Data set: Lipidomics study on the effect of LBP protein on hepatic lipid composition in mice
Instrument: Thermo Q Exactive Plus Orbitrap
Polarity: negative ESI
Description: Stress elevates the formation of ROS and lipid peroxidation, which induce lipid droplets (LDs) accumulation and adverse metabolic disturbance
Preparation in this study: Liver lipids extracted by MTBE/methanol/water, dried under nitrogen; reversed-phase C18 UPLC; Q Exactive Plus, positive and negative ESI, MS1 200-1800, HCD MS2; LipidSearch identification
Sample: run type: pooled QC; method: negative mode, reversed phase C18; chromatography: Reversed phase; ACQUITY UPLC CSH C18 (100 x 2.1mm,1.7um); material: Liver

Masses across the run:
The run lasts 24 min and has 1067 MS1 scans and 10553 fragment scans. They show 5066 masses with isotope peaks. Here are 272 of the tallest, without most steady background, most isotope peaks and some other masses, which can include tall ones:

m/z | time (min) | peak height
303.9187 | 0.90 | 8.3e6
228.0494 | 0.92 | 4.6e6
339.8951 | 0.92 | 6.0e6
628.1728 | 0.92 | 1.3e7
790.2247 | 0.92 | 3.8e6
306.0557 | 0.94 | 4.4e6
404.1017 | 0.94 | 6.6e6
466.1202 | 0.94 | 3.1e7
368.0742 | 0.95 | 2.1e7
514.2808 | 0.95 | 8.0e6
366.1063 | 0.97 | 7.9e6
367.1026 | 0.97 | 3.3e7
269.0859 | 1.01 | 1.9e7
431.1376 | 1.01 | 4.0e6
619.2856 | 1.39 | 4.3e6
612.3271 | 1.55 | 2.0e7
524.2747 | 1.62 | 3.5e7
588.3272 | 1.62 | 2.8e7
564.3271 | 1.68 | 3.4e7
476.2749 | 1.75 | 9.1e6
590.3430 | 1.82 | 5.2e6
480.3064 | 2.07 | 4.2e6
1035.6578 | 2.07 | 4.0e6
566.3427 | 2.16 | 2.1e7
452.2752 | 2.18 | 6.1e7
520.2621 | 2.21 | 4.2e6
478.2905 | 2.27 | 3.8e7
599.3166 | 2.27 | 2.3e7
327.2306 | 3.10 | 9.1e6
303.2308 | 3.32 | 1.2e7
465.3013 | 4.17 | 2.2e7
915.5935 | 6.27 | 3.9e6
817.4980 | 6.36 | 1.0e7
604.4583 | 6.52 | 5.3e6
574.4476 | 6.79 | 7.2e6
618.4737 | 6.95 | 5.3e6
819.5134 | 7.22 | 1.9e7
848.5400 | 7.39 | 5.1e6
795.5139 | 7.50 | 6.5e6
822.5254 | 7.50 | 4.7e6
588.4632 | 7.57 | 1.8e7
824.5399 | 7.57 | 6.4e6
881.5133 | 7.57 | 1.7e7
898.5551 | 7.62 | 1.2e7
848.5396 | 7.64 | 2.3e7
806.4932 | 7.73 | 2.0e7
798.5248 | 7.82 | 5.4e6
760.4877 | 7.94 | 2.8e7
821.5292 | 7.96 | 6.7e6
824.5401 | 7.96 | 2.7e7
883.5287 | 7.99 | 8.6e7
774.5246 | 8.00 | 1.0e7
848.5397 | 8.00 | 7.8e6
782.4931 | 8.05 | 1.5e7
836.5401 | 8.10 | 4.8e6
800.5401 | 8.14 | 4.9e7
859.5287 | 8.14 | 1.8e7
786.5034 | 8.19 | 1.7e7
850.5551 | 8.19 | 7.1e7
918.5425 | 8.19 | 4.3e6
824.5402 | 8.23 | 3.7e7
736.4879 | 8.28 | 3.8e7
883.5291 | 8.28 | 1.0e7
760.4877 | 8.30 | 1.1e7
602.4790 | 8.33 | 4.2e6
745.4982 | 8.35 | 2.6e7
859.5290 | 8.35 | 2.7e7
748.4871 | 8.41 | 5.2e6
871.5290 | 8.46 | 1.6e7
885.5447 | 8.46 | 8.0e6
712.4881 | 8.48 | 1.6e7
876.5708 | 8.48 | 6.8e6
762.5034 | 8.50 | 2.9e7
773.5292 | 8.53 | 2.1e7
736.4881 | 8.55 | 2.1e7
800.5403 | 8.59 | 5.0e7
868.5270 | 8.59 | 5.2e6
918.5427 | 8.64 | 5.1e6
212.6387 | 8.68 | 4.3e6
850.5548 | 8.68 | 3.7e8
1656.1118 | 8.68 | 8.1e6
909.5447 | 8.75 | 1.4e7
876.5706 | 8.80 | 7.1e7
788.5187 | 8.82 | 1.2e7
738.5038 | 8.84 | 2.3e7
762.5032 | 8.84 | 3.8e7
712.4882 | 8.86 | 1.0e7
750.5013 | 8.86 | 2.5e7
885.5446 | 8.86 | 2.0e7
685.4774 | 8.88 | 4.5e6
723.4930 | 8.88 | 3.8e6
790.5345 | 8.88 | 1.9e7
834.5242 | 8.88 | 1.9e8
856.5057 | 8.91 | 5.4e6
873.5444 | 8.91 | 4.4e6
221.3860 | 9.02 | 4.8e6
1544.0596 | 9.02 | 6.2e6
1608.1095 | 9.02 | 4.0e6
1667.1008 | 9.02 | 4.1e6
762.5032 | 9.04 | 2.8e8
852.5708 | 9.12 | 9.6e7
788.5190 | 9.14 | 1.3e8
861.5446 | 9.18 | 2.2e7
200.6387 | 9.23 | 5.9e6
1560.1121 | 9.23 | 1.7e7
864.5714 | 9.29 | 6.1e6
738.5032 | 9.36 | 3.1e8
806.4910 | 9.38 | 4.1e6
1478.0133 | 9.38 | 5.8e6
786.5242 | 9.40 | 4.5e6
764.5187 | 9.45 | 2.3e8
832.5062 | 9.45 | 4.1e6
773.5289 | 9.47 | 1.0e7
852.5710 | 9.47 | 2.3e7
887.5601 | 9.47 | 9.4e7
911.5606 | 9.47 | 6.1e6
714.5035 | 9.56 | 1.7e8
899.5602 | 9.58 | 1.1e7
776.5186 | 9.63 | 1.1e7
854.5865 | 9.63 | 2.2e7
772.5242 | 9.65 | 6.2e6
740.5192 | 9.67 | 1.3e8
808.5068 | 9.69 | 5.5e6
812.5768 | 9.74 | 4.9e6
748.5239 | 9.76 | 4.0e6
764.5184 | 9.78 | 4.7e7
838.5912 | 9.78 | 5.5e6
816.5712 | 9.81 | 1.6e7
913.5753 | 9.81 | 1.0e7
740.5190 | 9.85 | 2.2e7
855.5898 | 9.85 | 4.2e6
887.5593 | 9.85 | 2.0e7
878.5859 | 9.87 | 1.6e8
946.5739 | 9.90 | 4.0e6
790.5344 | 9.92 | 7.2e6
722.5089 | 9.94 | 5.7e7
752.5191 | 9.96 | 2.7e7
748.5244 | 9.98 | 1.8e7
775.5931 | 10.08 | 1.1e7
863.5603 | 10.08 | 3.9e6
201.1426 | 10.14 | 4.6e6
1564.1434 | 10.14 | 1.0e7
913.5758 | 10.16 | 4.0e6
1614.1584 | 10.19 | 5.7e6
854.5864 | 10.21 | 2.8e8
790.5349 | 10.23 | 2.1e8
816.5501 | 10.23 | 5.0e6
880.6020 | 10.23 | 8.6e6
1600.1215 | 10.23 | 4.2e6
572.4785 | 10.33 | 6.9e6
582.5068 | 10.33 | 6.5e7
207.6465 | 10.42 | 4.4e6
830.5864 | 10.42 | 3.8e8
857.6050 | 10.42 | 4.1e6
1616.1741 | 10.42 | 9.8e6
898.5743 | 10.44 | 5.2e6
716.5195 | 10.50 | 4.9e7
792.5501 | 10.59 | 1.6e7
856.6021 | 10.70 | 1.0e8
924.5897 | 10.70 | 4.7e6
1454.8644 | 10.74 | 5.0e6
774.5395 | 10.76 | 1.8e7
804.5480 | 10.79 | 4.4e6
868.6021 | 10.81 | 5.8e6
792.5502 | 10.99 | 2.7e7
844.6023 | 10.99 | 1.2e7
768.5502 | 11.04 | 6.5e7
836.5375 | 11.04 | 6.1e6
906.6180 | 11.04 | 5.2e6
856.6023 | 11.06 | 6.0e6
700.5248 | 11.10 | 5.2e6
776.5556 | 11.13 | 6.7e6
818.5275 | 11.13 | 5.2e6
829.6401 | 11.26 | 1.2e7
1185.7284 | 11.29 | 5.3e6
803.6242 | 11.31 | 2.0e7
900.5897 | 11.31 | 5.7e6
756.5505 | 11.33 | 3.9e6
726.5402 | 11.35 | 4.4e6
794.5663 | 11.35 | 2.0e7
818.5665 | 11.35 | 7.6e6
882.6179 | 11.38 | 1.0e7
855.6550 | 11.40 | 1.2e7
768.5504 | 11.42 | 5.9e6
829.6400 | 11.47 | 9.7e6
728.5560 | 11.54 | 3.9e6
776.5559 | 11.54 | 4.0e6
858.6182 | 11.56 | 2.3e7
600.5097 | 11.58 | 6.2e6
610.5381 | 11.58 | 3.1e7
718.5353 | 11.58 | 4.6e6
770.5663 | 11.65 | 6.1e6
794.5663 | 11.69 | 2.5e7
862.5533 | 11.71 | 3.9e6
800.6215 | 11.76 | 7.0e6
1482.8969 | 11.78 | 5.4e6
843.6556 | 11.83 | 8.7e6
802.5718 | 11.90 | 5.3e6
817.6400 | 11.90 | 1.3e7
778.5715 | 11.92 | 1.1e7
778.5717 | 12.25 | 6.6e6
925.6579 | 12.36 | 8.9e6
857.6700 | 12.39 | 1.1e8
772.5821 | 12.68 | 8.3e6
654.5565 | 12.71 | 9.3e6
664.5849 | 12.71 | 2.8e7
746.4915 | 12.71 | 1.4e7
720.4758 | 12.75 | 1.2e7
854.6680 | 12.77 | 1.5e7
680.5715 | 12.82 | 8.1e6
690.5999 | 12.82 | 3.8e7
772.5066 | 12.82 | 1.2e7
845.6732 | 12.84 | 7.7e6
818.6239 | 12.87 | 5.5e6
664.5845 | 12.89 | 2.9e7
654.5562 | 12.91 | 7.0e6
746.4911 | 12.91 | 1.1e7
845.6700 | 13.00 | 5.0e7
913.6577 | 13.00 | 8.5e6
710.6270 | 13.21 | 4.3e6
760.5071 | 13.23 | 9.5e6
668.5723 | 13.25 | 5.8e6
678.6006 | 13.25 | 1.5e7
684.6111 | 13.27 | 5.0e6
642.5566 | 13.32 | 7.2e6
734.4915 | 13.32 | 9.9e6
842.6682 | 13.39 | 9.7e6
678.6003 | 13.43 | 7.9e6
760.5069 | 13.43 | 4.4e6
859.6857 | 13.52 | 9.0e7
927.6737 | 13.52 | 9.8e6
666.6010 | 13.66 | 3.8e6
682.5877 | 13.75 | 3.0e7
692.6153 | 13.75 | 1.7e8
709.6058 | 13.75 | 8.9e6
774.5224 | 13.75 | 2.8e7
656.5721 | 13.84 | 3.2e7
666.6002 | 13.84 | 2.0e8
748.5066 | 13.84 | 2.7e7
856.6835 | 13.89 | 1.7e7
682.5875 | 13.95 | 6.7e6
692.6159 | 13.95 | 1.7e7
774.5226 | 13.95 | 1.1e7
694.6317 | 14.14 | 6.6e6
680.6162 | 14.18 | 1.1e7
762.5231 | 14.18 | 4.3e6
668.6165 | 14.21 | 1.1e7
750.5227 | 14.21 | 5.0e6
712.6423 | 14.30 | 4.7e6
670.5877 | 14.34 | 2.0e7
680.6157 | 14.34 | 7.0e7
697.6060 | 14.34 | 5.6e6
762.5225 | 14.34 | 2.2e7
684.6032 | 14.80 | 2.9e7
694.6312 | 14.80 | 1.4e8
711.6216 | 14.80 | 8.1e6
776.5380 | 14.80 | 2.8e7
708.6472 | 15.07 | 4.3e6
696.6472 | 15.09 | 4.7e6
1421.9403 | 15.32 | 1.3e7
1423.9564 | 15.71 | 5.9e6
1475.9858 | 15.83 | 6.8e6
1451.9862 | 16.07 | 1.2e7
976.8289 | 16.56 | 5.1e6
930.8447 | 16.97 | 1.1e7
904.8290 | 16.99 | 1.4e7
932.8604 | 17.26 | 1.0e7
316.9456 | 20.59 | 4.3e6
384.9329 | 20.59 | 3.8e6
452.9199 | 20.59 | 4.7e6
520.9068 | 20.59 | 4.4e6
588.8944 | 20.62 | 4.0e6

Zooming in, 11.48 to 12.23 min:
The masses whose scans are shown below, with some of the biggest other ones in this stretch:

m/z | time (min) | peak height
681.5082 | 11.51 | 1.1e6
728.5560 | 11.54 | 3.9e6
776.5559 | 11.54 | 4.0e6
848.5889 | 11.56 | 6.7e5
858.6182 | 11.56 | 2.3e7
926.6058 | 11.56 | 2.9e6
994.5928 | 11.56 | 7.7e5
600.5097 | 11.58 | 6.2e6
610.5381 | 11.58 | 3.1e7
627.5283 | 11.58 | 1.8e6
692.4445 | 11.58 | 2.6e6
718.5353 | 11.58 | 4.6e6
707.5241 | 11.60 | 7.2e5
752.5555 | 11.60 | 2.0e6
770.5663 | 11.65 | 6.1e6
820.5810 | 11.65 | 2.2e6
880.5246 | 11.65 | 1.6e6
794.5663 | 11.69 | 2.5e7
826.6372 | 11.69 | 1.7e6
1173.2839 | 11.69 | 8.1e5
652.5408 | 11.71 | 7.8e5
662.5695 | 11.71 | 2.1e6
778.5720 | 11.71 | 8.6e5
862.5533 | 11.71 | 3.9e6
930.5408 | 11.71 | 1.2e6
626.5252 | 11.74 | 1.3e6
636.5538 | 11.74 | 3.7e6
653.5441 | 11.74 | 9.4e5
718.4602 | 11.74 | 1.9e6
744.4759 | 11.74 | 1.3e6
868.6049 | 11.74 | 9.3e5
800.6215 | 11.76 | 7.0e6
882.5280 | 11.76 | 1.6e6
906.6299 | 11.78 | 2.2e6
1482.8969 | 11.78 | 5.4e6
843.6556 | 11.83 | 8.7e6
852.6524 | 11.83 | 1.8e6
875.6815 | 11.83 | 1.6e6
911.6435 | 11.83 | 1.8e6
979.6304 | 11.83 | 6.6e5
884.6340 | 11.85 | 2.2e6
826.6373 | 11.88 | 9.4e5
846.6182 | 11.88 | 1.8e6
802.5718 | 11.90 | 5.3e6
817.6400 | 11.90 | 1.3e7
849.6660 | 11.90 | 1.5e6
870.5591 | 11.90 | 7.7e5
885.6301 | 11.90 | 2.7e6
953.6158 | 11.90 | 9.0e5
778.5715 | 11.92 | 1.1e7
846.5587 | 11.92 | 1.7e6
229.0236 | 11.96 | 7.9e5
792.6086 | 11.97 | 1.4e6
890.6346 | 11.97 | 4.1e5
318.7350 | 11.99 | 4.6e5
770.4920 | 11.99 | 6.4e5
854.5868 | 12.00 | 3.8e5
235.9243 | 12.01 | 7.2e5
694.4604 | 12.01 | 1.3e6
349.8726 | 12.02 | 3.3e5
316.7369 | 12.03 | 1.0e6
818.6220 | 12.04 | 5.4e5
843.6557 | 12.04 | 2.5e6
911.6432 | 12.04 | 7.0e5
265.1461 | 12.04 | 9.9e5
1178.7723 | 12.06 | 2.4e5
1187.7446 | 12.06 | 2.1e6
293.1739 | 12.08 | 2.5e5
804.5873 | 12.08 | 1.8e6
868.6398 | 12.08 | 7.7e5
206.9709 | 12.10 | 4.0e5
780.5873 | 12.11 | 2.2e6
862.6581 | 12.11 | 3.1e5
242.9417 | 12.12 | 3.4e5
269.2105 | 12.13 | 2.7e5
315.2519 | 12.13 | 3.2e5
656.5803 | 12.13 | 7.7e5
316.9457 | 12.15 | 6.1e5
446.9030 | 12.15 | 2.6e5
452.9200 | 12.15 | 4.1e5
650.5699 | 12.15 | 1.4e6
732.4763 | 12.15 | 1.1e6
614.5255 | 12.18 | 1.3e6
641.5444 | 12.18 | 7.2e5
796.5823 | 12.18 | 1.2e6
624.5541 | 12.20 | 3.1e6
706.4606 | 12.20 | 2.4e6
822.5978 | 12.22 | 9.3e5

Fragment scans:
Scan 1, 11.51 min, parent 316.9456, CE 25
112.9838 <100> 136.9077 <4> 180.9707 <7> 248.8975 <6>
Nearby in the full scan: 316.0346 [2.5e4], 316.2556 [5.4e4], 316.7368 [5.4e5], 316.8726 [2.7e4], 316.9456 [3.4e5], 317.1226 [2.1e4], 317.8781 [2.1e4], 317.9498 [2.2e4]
Likely inorganic or metal-containing ion. (p = 0.80) The spectrum may be mixed.

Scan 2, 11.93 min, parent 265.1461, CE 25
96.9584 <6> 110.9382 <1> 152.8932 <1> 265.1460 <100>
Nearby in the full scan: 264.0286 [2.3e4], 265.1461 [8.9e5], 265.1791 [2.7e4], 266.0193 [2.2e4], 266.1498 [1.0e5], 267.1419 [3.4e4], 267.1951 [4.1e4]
Ion formula probably C12H25O4S-. (p = 0.55).
Peak formulas, by exact mass: 96.9584 HO4S-; 265.1460 C12H25O4S- (precursor)

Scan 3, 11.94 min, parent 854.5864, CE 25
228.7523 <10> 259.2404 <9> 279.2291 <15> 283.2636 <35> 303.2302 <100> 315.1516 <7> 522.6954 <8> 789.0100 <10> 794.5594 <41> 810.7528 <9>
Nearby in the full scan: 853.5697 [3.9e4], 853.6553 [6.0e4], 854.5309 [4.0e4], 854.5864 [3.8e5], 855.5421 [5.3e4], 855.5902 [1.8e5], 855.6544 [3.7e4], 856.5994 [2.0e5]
Ion formula C47H85NO10P-; adduct and structure open. This scan alone may not settle the call.

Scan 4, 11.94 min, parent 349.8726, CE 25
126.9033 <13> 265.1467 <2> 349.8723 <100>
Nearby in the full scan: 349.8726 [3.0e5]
Likely inorganic or metal-containing ion. This scan alone may not settle the call. (p = 0.78)

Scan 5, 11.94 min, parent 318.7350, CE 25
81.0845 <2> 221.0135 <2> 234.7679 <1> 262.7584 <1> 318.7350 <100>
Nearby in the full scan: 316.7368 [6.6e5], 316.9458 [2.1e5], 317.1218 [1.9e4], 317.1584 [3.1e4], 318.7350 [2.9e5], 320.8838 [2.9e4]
Likely inorganic or metal-containing ion. This scan alone may not settle the call. (p = 0.78)

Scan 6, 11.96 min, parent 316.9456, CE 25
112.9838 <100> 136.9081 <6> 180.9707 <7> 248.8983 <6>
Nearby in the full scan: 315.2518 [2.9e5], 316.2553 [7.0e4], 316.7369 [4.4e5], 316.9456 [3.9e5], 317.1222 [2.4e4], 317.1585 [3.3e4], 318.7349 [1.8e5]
Likely inorganic or metal-containing ion. (p = 0.80) The spectrum may be mixed.

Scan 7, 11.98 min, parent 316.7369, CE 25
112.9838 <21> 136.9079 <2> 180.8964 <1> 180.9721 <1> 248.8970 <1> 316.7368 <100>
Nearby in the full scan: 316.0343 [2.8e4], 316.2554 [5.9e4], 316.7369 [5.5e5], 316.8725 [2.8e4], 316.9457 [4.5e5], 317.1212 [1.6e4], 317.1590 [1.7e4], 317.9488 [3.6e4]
Likely inorganic or metal-containing ion. (p = 0.80) The spectrum may be mixed.

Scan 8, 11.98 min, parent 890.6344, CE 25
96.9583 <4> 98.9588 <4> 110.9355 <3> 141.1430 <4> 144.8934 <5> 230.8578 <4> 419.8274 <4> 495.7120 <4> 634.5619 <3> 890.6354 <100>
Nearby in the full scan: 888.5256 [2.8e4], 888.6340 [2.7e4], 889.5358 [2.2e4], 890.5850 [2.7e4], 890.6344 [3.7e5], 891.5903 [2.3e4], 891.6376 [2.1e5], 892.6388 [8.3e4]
Ion formula probably C48H92NO11S-. This scan alone may not settle the call.

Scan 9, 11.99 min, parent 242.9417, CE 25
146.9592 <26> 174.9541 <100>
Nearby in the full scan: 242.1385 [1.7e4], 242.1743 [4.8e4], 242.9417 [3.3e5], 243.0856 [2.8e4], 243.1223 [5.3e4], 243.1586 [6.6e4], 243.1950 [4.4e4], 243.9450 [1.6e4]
Likely inorganic or metal-containing ion. This scan alone may not settle the call. (p = 0.78)

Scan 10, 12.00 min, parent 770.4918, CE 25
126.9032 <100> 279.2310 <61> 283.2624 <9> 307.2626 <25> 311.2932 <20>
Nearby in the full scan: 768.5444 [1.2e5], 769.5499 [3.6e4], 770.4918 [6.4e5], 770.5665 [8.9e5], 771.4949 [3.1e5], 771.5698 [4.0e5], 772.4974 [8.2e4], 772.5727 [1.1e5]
Ion formula probably C41H73NO10P-. (p = 0.56) The spectrum may be mixed.
Peak formulas, by exact mass: 279.2310 C18H31O2-; 283.2624 C18H35O2-; 307.2626 C20H35O2-; 311.2932 C20H39O2-

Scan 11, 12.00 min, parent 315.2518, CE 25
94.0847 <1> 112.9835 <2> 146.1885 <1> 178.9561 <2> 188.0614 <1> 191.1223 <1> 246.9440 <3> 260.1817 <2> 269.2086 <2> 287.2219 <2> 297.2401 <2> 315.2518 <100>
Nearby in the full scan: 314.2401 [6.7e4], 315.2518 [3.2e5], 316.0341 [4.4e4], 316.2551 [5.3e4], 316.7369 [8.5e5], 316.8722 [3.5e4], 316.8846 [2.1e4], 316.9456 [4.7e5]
Ion formula C18H35O4-; adduct and structure open. This scan alone may not settle the call.

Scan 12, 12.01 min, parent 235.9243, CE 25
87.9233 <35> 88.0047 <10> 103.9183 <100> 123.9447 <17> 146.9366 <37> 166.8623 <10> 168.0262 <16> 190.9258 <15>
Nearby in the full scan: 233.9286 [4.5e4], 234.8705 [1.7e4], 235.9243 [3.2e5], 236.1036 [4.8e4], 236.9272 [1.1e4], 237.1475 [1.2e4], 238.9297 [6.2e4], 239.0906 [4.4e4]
Likely inorganic or metal-containing ion. (p = 0.80)

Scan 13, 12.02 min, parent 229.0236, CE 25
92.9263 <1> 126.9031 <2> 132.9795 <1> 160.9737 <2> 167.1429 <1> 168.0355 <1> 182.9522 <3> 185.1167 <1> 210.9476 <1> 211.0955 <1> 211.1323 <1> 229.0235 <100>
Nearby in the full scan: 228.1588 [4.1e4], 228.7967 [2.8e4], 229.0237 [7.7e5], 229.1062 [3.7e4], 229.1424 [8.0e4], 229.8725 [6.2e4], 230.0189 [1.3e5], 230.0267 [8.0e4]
Likely inorganic or metal-containing ion. (p = 0.80)

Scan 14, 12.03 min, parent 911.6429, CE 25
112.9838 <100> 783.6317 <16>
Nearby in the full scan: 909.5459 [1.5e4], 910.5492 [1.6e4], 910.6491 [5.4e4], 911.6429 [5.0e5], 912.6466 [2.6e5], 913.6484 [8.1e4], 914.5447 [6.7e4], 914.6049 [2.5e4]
Ion formula probably C48H93N2NaO10P-. This ion alone may not settle the call. (p = 0.62).
Peak formulas, by exact mass: 112.9838 C2H2NaO4-

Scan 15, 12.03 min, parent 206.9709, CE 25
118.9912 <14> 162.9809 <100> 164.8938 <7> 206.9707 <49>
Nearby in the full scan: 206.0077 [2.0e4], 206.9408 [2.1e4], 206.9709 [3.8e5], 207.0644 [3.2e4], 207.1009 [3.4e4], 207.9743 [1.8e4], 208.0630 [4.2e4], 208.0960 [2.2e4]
Likely inorganic or metal-containing ion. This scan alone may not settle the call. (p = 0.78)

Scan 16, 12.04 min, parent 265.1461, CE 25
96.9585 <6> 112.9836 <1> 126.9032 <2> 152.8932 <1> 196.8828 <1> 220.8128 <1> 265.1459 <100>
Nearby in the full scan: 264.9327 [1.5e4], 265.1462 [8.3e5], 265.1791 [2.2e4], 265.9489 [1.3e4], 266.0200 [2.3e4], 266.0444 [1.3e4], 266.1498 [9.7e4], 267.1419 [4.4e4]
Likely inorganic or metal-containing ion. (p = 0.80)

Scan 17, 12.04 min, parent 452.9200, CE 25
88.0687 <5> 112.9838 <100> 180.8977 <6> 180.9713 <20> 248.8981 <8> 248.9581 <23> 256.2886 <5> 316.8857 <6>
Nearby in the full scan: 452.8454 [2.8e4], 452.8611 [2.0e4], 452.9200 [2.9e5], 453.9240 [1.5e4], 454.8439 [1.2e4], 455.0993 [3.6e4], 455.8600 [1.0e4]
Likely inorganic or metal-containing ion. (p = 0.80)

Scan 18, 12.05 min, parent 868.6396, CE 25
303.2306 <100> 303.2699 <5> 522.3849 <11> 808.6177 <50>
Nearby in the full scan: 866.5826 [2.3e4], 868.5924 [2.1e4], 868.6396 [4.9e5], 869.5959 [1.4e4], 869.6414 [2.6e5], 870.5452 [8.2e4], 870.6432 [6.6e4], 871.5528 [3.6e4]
Probably PC O-40:4, C48H90NO7P, as [M+HCOO]-. (p = 0.71).
Peak formulas, by exact mass: 303.2306 C20H31O2-; 808.6177 C47H87NO7P- (C2H4O2 lost)

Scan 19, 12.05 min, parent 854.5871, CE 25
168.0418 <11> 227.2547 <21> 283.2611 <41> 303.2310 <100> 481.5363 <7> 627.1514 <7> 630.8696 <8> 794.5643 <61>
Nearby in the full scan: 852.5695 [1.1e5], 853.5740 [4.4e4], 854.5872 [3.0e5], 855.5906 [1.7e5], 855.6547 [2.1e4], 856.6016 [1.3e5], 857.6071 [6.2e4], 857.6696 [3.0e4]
phosphatidylcholine; PC 18:0_20:4; C46H84NO8P; [M+HCOO]-.
Peak formulas, by exact mass: 168.0418 C4H11NO4P-; 283.2611 C18H35O2-; 303.2310 C20H31O2-; 794.5643 C45H81NO8P- (C2H4O2 lost)

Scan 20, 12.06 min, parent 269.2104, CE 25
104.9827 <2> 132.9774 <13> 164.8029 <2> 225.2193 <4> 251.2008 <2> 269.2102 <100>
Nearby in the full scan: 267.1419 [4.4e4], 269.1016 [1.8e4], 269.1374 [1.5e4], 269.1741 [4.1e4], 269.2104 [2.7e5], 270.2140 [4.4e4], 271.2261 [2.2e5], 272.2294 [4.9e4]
Ion formula probably C16H29O3-. This scan alone may not settle the call.

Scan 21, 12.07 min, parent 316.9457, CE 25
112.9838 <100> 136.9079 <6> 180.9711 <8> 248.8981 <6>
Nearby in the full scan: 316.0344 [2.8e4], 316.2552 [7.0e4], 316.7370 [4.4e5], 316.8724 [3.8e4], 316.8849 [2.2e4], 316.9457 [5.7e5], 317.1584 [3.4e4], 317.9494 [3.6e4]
Likely inorganic or metal-containing ion. (p = 0.80)

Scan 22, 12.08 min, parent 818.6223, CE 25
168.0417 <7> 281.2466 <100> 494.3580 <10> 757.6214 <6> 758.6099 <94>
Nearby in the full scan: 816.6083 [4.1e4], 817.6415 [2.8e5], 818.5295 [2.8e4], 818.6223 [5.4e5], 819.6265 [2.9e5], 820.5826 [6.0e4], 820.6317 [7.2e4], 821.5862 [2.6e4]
A weak lead: PC O-36:1, C44H88NO7P, [M+HCOO]-. (p = 0.60).
Peak formulas, by exact mass: 168.0417 C4H11NO4P-; 281.2466 C18H33O2-; 494.3580 C25H53NO6P-

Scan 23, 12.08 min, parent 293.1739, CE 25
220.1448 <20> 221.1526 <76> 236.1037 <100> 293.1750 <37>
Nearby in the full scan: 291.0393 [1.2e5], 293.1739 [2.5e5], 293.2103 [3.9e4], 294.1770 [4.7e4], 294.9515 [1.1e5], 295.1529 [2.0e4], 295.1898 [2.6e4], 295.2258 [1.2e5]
Ion formula C17H25O4-; adduct and structure open. (p = 1.00).
Peak formulas, by exact mass: 220.1448 C14H20O2-•; 221.1526 C14H21O2- (C3H4O2 lost); 236.1037 C13H16O4-•; 293.1750 C17H25O4- (precursor)

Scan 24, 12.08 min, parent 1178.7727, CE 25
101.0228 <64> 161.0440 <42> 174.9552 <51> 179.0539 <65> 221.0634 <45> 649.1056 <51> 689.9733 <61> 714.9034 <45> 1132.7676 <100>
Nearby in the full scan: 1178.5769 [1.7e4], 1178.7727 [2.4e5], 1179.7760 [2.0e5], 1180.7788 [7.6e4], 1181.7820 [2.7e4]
Ion formula probably C61H112NO20-. (p = 0.58).
Peak formulas, by exact mass: 101.0228 C4H5O3-; 161.0440 C6H9O5-; 179.0539 C6H11O6-; 1132.7676 C60H110NO18- (CH2O2 lost)

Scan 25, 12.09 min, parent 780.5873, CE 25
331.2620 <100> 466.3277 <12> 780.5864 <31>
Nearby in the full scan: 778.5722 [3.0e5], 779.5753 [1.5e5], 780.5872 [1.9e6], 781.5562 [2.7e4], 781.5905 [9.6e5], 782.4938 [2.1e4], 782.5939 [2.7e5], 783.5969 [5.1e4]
Probably PE O-40:4, C45H84NO7P, as [M-H]-. (p = 0.81).
Peak formulas, by exact mass: 331.2620 C22H35O2-; 466.3277 C23H49NO6P-; 780.5864 C45H83NO7P- (precursor)

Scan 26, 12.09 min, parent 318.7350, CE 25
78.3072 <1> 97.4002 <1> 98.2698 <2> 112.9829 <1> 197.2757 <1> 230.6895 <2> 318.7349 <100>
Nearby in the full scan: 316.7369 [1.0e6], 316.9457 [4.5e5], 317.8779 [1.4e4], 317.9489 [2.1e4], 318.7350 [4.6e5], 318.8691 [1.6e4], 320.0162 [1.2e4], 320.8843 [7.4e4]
Likely inorganic or metal-containing ion. This scan alone may not settle the call. (p = 0.78)

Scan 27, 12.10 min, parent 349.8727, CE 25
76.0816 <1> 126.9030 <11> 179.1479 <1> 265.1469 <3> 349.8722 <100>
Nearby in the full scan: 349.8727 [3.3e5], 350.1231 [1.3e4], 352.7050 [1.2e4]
Likely inorganic or metal-containing ion. This scan alone may not settle the call. (p = 0.78)

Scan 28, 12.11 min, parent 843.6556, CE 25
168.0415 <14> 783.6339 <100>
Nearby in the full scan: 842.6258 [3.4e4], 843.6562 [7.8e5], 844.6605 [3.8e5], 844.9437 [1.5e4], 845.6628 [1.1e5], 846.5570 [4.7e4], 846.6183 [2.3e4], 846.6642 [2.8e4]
Fragments are those of a sphingomyelin. Mass fits SM 41:2;O2, C46H91N2O6P, as [M+HCOO]-.
Peak formulas, by exact mass: 168.0415 C4H11NO4P-; 783.6339 C45H88N2O6P- (C2H4O2 lost)

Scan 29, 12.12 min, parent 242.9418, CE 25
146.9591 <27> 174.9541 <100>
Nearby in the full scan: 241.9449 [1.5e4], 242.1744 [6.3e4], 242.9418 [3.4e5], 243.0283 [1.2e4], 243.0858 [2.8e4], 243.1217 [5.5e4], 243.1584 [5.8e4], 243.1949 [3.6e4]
Likely inorganic or metal-containing ion. (p = 0.80)

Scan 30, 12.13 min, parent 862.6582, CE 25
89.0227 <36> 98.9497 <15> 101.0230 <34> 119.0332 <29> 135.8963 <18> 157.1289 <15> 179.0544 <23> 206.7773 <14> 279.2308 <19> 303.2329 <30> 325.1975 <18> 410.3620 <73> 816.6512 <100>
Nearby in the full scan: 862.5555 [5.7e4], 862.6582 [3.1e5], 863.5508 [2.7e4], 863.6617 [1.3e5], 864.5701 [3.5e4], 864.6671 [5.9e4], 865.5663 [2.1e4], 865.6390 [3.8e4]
Ion formula probably C47H92NO12-. (p = 0.87).
Peak formulas, by exact mass: 101.0230 C4H5O3-; 119.0332 C4H7O4-; 179.0544 C6H11O6-; 279.2308 C18H31O2-; 410.3620 C25H48NO3-; 816.6512 C46H90NO10- (CH2O2 lost)

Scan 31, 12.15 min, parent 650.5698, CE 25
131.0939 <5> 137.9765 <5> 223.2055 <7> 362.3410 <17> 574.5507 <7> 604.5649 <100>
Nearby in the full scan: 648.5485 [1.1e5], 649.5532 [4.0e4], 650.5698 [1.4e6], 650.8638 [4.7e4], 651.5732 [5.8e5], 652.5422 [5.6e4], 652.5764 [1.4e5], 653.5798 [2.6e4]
Ion formula C40H76NO5-; adduct and structure open.

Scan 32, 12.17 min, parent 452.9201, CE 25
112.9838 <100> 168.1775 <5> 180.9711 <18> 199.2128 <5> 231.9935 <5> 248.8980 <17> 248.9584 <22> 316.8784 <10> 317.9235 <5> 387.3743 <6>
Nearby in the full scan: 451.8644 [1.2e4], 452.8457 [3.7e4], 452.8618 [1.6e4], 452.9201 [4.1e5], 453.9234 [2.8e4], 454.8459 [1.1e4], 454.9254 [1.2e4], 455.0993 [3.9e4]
Likely inorganic or metal-containing ion. (p = 0.80)

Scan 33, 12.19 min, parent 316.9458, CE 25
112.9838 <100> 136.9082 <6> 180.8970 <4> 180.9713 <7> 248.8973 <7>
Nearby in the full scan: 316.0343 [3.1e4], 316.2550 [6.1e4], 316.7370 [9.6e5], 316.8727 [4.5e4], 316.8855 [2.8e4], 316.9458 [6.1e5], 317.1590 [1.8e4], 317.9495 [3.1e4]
Likely inorganic or metal-containing ion. (p = 0.80) The spectrum may be mixed.

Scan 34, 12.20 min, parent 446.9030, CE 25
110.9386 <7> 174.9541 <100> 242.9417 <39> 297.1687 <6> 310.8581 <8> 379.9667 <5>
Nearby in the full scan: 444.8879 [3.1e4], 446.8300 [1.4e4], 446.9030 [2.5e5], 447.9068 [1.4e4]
Likely inorganic or metal-containing ion. (p = 0.80)

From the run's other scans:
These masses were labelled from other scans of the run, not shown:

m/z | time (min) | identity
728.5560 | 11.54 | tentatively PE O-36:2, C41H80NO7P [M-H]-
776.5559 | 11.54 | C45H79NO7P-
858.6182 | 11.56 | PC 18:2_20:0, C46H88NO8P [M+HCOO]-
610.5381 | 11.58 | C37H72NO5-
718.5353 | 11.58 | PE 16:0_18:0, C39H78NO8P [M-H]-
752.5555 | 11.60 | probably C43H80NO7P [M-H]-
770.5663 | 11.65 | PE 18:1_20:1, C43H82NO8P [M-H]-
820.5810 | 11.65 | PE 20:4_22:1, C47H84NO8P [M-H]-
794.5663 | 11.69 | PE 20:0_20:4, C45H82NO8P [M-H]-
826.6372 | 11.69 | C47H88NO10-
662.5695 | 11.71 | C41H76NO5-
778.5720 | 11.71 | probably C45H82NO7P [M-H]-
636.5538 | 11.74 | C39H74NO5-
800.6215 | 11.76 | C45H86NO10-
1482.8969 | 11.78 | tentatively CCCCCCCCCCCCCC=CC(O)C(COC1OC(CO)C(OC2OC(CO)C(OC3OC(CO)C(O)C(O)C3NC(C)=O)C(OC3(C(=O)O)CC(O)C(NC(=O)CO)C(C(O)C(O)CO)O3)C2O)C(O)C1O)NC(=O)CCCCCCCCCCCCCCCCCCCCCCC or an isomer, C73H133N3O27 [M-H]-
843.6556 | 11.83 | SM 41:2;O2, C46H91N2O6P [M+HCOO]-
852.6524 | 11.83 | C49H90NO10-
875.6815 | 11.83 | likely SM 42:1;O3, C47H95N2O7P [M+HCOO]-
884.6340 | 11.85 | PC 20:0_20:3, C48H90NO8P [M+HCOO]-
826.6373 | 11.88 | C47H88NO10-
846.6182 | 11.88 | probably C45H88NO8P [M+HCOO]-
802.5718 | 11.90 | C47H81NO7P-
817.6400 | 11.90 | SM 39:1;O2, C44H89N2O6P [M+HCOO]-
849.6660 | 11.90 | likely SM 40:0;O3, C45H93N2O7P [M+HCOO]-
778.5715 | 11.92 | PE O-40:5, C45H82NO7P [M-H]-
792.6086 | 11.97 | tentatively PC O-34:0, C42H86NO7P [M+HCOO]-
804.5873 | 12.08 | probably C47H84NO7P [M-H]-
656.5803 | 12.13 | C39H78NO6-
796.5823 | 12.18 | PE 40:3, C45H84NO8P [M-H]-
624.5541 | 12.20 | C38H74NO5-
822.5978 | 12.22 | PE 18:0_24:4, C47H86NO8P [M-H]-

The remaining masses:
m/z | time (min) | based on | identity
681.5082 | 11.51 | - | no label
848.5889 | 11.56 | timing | probably [M+Cl]- of the molecule that gives 858.6182 (PC 18:2_20:0)
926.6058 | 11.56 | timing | probably [M+HCOO+HCOONa]- of the molecule that gives 858.6182 (PC 18:2_20:0)
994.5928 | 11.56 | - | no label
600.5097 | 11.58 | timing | probably [M+Cl]- of the molecule that gives 610.5381 (C36H71NO3)
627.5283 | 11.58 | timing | probably [M+NO3]- of the molecule that gives 610.5381 (C36H71NO3)
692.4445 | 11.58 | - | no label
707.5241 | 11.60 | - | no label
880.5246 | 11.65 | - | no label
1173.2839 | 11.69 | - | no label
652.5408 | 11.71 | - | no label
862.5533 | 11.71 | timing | probably [M-H+HCOONa]- of the molecule that gives 794.5663 (PE 20:0_20:4)
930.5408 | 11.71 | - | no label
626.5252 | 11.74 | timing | probably [M+Cl]- of the molecule that gives 636.5538 (C38H73NO3)
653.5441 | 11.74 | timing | probably [M+NO3]- of the molecule that gives 636.5538 (C38H73NO3)
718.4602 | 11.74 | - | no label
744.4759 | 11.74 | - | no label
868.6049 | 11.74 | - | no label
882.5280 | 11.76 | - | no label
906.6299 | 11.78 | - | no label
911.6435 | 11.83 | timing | probably [M+HCOO+HCOONa]- of the molecule that gives 843.6556 (SM 41:2;O2)
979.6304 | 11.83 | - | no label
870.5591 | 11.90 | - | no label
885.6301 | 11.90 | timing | probably [M+HCOO+HCOONa]- of the molecule that gives 817.6400 (SM 39:1;O2)
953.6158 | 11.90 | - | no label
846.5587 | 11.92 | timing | probably [M-H+HCOONa]- of the molecule that gives 778.5715 (PE O-40:5)
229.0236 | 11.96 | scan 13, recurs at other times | probably an inorganic or metal-containing ion (perhaps background, or a peak's tail)
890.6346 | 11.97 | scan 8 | tentatively C48H92NO11S-
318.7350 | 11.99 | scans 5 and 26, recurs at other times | probably an inorganic or metal-containing ion (perhaps background, or a peak's tail)
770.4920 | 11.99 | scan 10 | tentatively C41H73NO10P- (the spectrum may be mixed)
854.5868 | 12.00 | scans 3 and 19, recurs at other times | PC 18:0_20:4, C46H84NO8P [M+HCOO]- (perhaps background, or a peak's tail)
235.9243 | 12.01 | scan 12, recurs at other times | probably an inorganic or metal-containing ion (perhaps background, or a peak's tail)
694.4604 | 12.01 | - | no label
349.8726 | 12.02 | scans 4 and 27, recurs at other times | probably an inorganic or metal-containing ion (perhaps background, or a peak's tail)
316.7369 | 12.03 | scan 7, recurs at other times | probably an inorganic or metal-containing ion (perhaps background, or a peak's tail)
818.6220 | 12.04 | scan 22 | tentatively PC O-36:1, C44H88NO7P [M+HCOO]-
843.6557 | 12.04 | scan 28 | SM 41:2;O2, C46H91N2O6P [M+HCOO]-
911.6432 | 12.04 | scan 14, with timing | probably [M+HCOO+HCOONa]- of the molecule that gives 843.6557 (SM 41:2;O2)
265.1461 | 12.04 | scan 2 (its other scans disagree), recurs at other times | tentatively C12H25O4S- (perhaps background, or a peak's tail)
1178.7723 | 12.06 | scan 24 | tentatively C61H112NO20-
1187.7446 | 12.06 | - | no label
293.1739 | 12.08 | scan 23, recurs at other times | C17H25O4- (perhaps background, or a peak's tail)
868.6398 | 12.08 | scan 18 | likely PC O-40:4, C48H90NO7P [M+HCOO]-
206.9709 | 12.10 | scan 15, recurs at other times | probably an inorganic or metal-containing ion (perhaps background, or a peak's tail)
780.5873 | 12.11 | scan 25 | likely PE O-40:4, C45H84NO7P [M-H]-
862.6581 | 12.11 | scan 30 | tentatively C47H92NO12-
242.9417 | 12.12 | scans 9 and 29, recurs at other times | probably an inorganic or metal-containing ion (perhaps background, or a peak's tail)
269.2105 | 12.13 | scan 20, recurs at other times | tentatively C16H29O3- (perhaps background, or a peak's tail)
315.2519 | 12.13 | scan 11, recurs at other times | probably C18H35O4- (perhaps background, or a peak's tail)
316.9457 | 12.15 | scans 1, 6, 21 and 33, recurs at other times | probably an inorganic or metal-containing ion (perhaps background, or a peak's tail)
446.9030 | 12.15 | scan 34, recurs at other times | probably an inorganic or metal-containing ion (perhaps background, or a peak's tail)
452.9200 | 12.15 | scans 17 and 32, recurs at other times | probably an inorganic or metal-containing ion (perhaps background, or a peak's tail)
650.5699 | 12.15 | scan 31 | probably C40H76NO5-
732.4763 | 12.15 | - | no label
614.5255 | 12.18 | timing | probably [M+Cl]- of the molecule that gives 624.5541 (C37H73NO3)
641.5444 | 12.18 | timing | probably [M+NO3]- of the molecule that gives 624.5541 (C37H73NO3)
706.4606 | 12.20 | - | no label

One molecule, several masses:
- At 11.56 min, 3 masses probably come from one molecule, PC 18:2_20:0 (C46H88NO8P): 858.6182 [M+HCOO]-, 848.5889 [M+Cl]- and 926.6058 [M+HCOO+HCOONa]-.
- At 11.58 min, 3 masses probably come from one molecule, C36H71NO3: 610.5381 [M+HCOO]-, 600.5097 [M+Cl]- and 627.5283 [M+NO3]-.
- At 11.69 min, 2 masses probably come from one molecule, PE 20:0_20:4 (C45H82NO8P): 794.5663 [M-H]- and 862.5533 [M-H+HCOONa]-.
- At 11.74 min, 3 masses probably come from one molecule, C38H73NO3: 636.5538 [M+HCOO]-, 626.5252 [M+Cl]- and 653.5441 [M+NO3]-.
- At 11.83 min, 2 masses probably come from one molecule, SM 41:2;O2 (C46H91N2O6P): 843.6556 [M+HCOO]- and 911.6435 [M+HCOO+HCOONa]-.
- At 11.90 min, 2 masses probably come from one molecule, SM 39:1;O2 (C44H89N2O6P): 817.6400 [M+HCOO]- and 885.6301 [M+HCOO+HCOONa]-.
- At 11.92 min, 2 masses probably come from one molecule, PE O-40:5 (C45H82NO7P): 778.5715 [M-H]- and 846.5587 [M-H+HCOONa]-.
- At 12.04 min, 2 masses probably come from one molecule, SM 41:2;O2 (C46H91N2O6P): 843.6557 [M+HCOO]- and 911.6432 [M+HCOO+HCOONa]-.
- At 12.20 min, 3 masses probably come from one molecule, C37H73NO3: 624.5541 [M+HCOO]-, 614.5255 [M+Cl]- and 641.5444 [M+NO3]-.